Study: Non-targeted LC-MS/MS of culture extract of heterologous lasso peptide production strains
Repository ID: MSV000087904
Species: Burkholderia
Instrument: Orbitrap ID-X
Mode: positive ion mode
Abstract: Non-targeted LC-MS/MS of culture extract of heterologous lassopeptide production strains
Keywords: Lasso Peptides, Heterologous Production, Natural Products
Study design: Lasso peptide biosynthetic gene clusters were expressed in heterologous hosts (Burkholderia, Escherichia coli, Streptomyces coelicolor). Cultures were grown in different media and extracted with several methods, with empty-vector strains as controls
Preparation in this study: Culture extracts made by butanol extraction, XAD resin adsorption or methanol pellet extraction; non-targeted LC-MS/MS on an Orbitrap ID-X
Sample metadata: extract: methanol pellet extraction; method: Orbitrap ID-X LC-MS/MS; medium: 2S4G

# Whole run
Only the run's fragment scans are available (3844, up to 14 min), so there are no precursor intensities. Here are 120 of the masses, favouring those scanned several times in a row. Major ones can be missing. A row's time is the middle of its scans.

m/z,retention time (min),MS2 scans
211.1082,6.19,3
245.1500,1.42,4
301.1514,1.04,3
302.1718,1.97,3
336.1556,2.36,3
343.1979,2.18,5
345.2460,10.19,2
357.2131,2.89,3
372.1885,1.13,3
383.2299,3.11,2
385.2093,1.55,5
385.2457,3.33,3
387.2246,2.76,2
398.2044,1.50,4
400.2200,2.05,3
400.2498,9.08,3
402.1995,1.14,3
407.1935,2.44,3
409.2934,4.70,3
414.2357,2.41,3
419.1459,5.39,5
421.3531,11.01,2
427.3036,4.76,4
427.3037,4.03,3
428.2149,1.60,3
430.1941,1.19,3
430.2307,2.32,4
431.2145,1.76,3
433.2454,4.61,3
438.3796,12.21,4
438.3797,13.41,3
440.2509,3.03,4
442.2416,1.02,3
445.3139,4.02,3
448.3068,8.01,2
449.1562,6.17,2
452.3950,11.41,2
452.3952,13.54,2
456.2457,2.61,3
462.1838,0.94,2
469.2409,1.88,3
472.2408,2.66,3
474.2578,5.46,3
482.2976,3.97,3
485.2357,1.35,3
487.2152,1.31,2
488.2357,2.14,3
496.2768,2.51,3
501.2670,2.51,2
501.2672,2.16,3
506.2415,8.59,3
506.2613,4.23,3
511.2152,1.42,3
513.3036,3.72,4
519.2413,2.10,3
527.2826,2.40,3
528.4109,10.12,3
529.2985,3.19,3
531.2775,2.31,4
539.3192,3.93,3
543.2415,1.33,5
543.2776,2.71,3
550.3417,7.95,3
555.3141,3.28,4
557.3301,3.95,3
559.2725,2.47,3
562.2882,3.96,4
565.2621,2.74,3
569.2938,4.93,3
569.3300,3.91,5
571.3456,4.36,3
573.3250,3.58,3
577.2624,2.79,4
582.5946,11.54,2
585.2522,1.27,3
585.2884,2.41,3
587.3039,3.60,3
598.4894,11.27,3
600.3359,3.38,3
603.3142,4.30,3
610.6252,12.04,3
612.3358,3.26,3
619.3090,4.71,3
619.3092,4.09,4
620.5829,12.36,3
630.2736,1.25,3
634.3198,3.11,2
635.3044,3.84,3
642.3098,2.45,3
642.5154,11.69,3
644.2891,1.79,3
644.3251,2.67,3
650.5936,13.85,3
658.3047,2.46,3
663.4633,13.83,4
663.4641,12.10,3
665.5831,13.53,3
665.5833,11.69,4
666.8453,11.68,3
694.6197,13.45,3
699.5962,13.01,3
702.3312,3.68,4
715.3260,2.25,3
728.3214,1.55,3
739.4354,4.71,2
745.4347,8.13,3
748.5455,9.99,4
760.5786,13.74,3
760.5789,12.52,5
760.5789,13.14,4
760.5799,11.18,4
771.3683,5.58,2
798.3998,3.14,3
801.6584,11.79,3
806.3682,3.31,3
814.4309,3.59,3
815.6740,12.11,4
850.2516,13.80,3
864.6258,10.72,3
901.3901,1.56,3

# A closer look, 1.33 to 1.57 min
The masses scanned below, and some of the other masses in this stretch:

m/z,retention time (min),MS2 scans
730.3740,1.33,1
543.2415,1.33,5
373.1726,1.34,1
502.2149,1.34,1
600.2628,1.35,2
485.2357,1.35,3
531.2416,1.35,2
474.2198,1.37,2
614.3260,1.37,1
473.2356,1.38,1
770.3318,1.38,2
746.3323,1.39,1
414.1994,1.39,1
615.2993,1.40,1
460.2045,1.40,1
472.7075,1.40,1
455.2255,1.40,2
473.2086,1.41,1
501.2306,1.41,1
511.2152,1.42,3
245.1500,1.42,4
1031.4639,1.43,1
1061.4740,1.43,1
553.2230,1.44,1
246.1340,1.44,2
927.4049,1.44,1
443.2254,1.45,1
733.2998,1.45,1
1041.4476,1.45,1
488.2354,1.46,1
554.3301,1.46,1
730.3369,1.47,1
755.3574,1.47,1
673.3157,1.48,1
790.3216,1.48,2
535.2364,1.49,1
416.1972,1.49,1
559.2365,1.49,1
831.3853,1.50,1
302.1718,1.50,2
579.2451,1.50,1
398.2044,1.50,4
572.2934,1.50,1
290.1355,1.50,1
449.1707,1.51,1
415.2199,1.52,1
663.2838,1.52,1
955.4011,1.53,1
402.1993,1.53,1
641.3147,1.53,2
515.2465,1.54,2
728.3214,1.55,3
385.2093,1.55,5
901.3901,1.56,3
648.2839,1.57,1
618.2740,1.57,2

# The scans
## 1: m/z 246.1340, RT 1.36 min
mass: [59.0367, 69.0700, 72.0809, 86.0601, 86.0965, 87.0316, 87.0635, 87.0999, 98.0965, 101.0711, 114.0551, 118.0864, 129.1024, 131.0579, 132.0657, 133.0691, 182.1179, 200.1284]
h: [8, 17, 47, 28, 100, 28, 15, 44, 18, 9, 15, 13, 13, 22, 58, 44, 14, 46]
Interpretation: Fragment formulas: 200.1284 C10H18NO3+, 132.0657 C5H10NO3+, 98.0965 C6H12N+, 86.0965 C5H12N+, 86.0601 C4H8NO+, 72.0809 C4H10N+. C11H20NO5+; most likely C11H19NO5 as [M+H]+. No structure assigned. Confidence 0.86.

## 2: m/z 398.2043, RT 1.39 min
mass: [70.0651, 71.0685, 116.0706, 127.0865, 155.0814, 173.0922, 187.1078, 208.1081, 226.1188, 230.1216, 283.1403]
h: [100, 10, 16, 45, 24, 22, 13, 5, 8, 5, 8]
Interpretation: Assigned ions: 127.0865 C6H11N2O+, 70.0651 C4H8N+. Likely CC(NC(=O)C1CCCN1C(=O)CN)C(=O)NCC(=O)N1CCCC1C(=O)O or a close isomer (C17H27N5O6, [M+H]+). Confidence 0.77. Likely class: Polypeptides.

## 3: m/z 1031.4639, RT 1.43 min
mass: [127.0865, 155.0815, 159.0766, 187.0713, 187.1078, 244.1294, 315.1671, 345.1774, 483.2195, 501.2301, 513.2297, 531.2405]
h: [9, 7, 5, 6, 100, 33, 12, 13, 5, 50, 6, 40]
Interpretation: Fragments with one fitting formula: 155.0815 C7H11N2O2+, 127.0865 C6H11N2O+. No confident formula. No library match.

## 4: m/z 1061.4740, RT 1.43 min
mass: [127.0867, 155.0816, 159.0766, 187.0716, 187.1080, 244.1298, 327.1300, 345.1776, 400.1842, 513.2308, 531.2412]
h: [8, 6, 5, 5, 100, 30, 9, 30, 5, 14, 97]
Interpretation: C42H69N12O20+; most likely C21H34N6O10 as [2M+H]+. No structure assigned. Another ion of the same compound would help confirm this. Confidence 0.83.

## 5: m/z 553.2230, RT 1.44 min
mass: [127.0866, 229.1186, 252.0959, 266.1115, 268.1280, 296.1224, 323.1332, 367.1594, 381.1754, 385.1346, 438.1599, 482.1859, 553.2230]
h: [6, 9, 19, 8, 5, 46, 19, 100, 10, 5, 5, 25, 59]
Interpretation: Appears at about the same time as scan 4, and the two masses fit one molecule, C21H34N6O10, as [2M+H]+ there and [M+Na]+ here. The ion is then C21H34N6NaO10+.

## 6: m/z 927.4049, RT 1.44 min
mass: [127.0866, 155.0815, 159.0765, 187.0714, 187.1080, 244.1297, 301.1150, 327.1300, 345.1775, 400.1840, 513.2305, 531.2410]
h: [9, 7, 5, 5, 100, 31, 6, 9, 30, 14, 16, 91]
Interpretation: Fragments with one fitting formula: 159.0765 C6H11N2O3+, 155.0815 C7H11N2O2+, 127.0866 C6H11N2O+. No confident formula. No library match.

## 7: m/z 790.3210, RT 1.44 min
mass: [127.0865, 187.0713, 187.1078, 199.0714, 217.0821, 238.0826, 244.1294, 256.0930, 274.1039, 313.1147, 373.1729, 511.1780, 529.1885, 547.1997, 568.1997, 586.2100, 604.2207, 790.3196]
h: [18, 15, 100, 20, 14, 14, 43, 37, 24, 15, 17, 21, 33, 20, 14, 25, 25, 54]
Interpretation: Fragments with one fitting formula: 127.0865 C6H11N2O+. No confident formula. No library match.

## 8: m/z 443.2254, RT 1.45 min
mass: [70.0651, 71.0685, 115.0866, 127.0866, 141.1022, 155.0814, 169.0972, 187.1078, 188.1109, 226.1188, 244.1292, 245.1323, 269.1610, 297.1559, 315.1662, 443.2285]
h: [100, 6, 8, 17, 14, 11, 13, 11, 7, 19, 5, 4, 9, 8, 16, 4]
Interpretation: Assigned product ions: 315.1662 C13H23N4O5+, 226.1188 C10H16N3O3+, 127.0866 C6H11N2O+, 70.0651 C4H8N+. C18H31N6O7+; most likely C18H30N6O7 as [M+H]+. No structure assigned. Confidence 0.98. Likely class: Polypeptides.
Structure candidates for C18H30N6O7 [M+H]+, most likely first:
  CC(N)C(=O)NCC(=O)N1CCCC1C(=O)NC(C)C(=O)NCC(=O)NC(C)C(=O)O (in silico), p=0.13
  something else, p=0.87

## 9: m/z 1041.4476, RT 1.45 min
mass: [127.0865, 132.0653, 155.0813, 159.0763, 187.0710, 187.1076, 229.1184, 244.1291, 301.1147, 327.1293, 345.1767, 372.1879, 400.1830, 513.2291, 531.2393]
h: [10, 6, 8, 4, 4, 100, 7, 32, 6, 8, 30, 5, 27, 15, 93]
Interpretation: Fragments with one fitting formula: 155.0813 C7H11N2O2+, 132.0653 C5H10NO3+, 127.0865 C6H11N2O+. No confident formula. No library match.

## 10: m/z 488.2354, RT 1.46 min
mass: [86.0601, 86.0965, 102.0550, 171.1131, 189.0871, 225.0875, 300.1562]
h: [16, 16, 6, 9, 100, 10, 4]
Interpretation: Fragments with one fitting formula: 171.1131 C8H15N2O2+, 102.0550 C4H8NO2+, 86.0965 C5H12N+, 86.0601 C4H8NO+. Often a marker: 86.0965 (leucine or isoleucine immonium); isomers are possible. Formula candidates: C20H34N5O9+, score 0.32. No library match.

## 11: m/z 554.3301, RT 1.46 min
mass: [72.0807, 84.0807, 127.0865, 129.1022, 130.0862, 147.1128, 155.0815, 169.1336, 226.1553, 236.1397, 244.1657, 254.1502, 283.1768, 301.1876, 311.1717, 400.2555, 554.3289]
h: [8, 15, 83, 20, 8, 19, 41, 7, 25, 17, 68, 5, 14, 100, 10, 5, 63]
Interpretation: Fragments with one fitting formula: 155.0815 C7H11N2O2+, 147.1128 C6H15N2O2+, 129.1022 C6H13N2O+, 127.0865 C6H11N2O+, 84.0807 C5H10N+. Formula candidates: C24H48N3O11+, score 0.11. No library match.

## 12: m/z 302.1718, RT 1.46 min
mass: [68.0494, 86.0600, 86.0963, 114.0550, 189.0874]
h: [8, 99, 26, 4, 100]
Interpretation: C13H24N3O5+; most likely C13H23N3O5 as [M+H]+. No structure assigned. Confidence 1.00. Likely class: Carboxylic acids and derivatives.
Structure candidates for C13H23N3O5 [M+H]+, most likely first:
  CC(C)CC(N)C(=O)N1CC(O)CC1C(=O)NCC(=O)O (in silico), p=0.09
  CCC(C)C(N)C(=O)N1CC(O)CC1C(=O)NCC(=O)O (in silico), p=0.06
  something else, p=0.85

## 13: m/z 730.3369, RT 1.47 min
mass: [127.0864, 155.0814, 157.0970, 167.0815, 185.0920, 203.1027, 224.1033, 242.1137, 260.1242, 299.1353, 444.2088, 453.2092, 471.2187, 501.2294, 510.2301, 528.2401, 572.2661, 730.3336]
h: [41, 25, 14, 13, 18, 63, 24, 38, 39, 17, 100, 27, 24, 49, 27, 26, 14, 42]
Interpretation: Fragments with one fitting formula: 167.0815 C8H11N2O2+, 157.0970 C7H13N2O2+, 155.0814 C7H11N2O2+, 127.0864 C6H11N2O+. Formula candidates: C28H52N5O17+, score 0.22. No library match.

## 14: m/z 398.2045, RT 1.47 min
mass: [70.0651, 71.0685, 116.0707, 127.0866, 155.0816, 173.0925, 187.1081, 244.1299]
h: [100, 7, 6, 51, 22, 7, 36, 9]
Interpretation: Assigned ions: 244.1299 C10H18N3O4+, 187.1081 C8H15N2O3+, 173.0925 C7H13N2O3+, 155.0816 C7H11N2O2+, 127.0866 C6H11N2O+, 70.0651 C4H8N+. Likely CC(NC(=O)C1CCCN1C(=O)CN)C(=O)NCC(=O)N1CCCC1C(=O)O or a close isomer (C17H27N5O6, [M+H]+). Confidence 0.75. Likely class: Polypeptides.

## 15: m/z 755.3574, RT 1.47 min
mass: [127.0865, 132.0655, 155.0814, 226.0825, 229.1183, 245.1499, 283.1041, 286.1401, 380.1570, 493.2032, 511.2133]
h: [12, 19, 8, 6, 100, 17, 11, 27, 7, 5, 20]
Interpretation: Fragments with one fitting formula: 155.0814 C7H11N2O2+, 132.0655 C5H10NO3+, 127.0865 C6H11N2O+. Formula candidates: C31H55N4O17+, score 0.41. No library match.

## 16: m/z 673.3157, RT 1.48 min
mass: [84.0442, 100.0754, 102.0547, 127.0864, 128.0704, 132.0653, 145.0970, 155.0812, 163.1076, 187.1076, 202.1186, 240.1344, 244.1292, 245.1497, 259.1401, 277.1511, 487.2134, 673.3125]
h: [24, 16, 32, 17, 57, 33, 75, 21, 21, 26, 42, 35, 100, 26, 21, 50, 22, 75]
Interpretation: Fragments with one fitting formula: 145.0970 C6H13N2O2+, 132.0653 C5H10NO3+, 128.0704 C6H10NO2+, 102.0547 C4H8NO2+, 84.0442 C4H6NO+. Often a marker: 84.0442 (glutamate or glutamine fragment); isomers are possible. No confident formula. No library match.

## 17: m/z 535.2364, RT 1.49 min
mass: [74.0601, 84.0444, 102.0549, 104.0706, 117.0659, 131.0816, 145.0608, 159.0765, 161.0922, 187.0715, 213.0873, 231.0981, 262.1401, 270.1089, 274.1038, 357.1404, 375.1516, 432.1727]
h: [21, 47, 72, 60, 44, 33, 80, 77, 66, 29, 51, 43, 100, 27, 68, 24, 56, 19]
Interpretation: Fragments with one fitting formula: 161.0922 C6H13N2O3+, 159.0765 C6H11N2O3+, 145.0608 C5H9N2O3+, 104.0706 C4H10NO2+, 102.0549 C4H8NO2+. Formula candidates: C19H39N2O15+, score 0.14; C20H35N6O11+, score 0.12. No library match.

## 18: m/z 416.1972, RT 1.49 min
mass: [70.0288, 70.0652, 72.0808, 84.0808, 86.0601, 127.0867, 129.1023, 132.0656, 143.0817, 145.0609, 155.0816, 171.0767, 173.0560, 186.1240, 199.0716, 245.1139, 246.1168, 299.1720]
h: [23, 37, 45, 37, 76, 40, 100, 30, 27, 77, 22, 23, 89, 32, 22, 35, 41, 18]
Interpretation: Fragments with one fitting formula: 173.0560 C6H9N2O4+, 145.0609 C5H9N2O3+, 129.1023 C6H13N2O+, 86.0601 C4H8NO+, 72.0808 C4H10N+. Formula candidates: C17H30N5O5S+, score 0.29. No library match.

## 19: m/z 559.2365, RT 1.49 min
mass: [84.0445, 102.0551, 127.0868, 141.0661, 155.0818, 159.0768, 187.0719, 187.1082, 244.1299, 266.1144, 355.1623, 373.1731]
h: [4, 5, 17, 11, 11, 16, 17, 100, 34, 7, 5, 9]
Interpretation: Fragments with one fitting formula: 159.0768 C6H11N2O3+, 155.0818 C7H11N2O2+, 141.0661 C6H9N2O2+, 127.0868 C6H11N2O+. No confident formula. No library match.

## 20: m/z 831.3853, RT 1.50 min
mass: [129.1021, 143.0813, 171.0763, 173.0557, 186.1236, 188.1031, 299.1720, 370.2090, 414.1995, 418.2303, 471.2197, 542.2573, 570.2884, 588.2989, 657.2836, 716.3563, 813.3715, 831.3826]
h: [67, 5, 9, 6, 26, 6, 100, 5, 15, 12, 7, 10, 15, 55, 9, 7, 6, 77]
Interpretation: Fragments with one fitting formula: 173.0557 C6H9N2O4+, 171.0763 C7H11N2O3+, 143.0813 C6H11N2O2+, 129.1021 C6H13N2O+. No confident formula. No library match.

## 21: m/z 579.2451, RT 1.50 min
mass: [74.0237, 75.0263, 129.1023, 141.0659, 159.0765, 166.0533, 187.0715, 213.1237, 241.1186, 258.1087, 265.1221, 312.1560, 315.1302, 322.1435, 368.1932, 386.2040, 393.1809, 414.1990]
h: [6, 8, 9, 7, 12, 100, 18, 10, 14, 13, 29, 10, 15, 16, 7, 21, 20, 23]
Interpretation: Fragments: 414.1990 C17H28N5O7+, 393.1809 C15H29N4O6S+, 386.2040 C16H28N5O6+, 315.1302 C12H19N4O6+, 187.0715 C7H11N2O4+, 166.0533 C5H12NO3S+. C22H39N6O10S+; most likely C22H38N6O10S as [M+H]+. No structure assigned. Confidence 0.81.

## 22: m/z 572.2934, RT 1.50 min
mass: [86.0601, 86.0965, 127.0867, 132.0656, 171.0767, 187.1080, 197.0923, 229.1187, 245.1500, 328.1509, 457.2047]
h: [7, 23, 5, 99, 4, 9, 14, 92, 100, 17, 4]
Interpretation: Fragments with one fitting formula: 132.0656 C5H10NO3+, 86.0965 C5H12N+, 86.0601 C4H8NO+. Often a marker: 86.0965 (leucine or isoleucine immonium); isomers are possible. No confident formula. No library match.

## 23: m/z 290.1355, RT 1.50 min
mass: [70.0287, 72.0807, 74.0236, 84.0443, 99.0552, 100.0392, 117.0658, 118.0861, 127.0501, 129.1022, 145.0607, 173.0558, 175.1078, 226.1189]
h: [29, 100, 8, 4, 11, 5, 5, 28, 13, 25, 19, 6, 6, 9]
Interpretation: Peaks explained: 145.0607 C5H9N2O3+, 129.1022 C6H13N2O+, 127.0501 C5H7N2O2+, 118.0861 C5H12NO2+, 72.0807 C4H10N+, 70.0287 C3H4NO+. C11H20N3O6+; most likely C11H19N3O6 as [M+H]+. No structure assigned. Confidence 0.97.
Structure candidates for C11H19N3O6 [M+H]+, most likely first:
  Asp-Gly-Val, CC(C)C(NC(=O)CNC(=O)C(N)CC(=O)O)C(=O)O, p=0.14
  CC(C)C(NC(=O)CNC(=O)CC(N)C(=O)O)C(=O)O (in silico), p=0.04
  something else, p=0.82

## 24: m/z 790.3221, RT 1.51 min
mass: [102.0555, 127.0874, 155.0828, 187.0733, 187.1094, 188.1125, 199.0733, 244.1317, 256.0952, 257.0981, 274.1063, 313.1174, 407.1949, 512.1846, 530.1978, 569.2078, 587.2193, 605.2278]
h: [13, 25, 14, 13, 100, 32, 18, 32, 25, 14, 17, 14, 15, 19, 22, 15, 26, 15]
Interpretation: Fragments with one fitting formula: 102.0555 C4H8NO2+. No confident formula. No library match.

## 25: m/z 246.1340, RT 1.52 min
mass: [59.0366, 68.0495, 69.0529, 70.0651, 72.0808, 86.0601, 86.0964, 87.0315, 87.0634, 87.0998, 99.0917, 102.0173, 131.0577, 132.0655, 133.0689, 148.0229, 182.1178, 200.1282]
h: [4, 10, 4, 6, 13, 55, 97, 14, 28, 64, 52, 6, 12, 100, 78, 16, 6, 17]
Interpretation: Losses from the precursor: CH2O2 to 200.1282. Peaks explained: 132.0655 C5H10NO3+, 86.0964 C5H12N+, 86.0601 C4H8NO+. C11H20NO5+; most likely C11H19NO5 as [M+H]+. No structure assigned. Confidence 0.83. Likely class: Carboxylic acids and derivatives.

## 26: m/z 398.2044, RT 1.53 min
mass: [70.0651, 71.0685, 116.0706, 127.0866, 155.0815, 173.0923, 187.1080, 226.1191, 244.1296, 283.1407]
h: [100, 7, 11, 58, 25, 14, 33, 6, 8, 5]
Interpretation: Fragments: 187.1080 C8H15N2O3+, 127.0866 C6H11N2O+, 70.0651 C4H8N+. Likely CC(NC(=O)C1CCCN1C(=O)CN)C(=O)NCC(=O)N1CCCC1C(=O)O or a close isomer (C17H27N5O6, [M+H]+). Confidence 0.76. Likely class: Polypeptides.

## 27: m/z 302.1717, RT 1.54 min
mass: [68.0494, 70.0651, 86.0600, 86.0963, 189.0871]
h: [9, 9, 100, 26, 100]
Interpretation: Assigned ions: 189.0871 C7H13N2O4+, 86.0963 C5H12N+, 86.0600 C4H8NO+. C13H24N3O5+; most likely C13H23N3O5 as [M+H]+. No structure assigned. Confidence 0.99. Likely class: Carboxylic acids and derivatives.
Structure candidates for C13H23N3O5 [M+H]+, most likely first:
  CC(C)CC(N)C(=O)N1CC(O)CC1C(=O)NCC(=O)O (in silico), p=0.09
  CCC(C)C(N)C(=O)N1CC(O)CC1C(=O)NCC(=O)O (in silico), p=0.06
  something else, p=0.85

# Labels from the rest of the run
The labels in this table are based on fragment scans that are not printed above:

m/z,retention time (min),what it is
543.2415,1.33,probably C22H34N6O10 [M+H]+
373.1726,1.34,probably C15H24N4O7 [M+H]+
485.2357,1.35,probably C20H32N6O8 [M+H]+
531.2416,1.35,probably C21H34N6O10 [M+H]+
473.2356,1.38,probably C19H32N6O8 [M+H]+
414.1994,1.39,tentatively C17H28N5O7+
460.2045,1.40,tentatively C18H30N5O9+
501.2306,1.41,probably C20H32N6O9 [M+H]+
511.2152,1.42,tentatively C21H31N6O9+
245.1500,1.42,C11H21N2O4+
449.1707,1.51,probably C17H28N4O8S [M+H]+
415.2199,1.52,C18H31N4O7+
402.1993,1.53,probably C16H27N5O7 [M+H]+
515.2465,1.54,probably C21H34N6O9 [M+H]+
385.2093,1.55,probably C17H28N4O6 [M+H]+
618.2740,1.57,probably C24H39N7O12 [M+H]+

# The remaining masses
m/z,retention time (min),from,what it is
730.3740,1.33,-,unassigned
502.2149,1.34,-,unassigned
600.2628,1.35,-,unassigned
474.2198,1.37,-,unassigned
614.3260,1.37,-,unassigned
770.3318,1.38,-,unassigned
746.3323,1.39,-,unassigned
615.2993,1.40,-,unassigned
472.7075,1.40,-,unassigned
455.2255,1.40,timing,probably [M+H-H2O]+ of the molecule that gives 473.2356 (C19H32N6O8)
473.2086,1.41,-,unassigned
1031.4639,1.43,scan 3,unassigned
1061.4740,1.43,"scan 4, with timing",probably [2M+H]+ of the molecule that gives 553.2230 (C21H34N6O10)
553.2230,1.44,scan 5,probably C21H34N6O10 [M+Na]+
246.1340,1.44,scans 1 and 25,probably C11H19NO5 [M+H]+
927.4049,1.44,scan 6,unassigned
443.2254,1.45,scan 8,probably C18H30N6O7 [M+H]+
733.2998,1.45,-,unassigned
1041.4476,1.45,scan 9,unassigned
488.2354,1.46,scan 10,unassigned
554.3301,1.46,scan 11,unassigned
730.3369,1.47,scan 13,unassigned
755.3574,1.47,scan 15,unassigned
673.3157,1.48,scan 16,unassigned
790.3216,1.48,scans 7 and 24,unassigned
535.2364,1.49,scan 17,unassigned
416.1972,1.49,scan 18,unassigned
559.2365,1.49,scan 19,unassigned
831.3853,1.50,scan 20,unassigned
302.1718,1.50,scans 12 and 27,probably C13H23N3O5 [M+H]+
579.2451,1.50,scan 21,probably C22H38N6O10S [M+H]+
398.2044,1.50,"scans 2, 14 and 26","likely CC(NC(=O)C1CCCN1C(=O)CN)C(=O)NCC(=O)N1CCCC1C(=O)O or an isomer, C17H27N5O6 [M+H]+"
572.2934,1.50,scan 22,unassigned
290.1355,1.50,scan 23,probably C11H19N3O6 [M+H]+
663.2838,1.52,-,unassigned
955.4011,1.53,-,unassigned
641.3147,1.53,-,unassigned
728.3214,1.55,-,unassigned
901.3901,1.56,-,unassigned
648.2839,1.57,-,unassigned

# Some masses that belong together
- At 1.38 min, 2 masses probably come from one molecule, C19H32N6O8: 473.2356 [M+H]+ and 455.2255 [M+H-H2O]+.
- At 1.44 min, 2 masses probably come from one molecule, C21H34N6O10: 553.2230 [M+Na]+ and 1061.4740 [2M+H]+.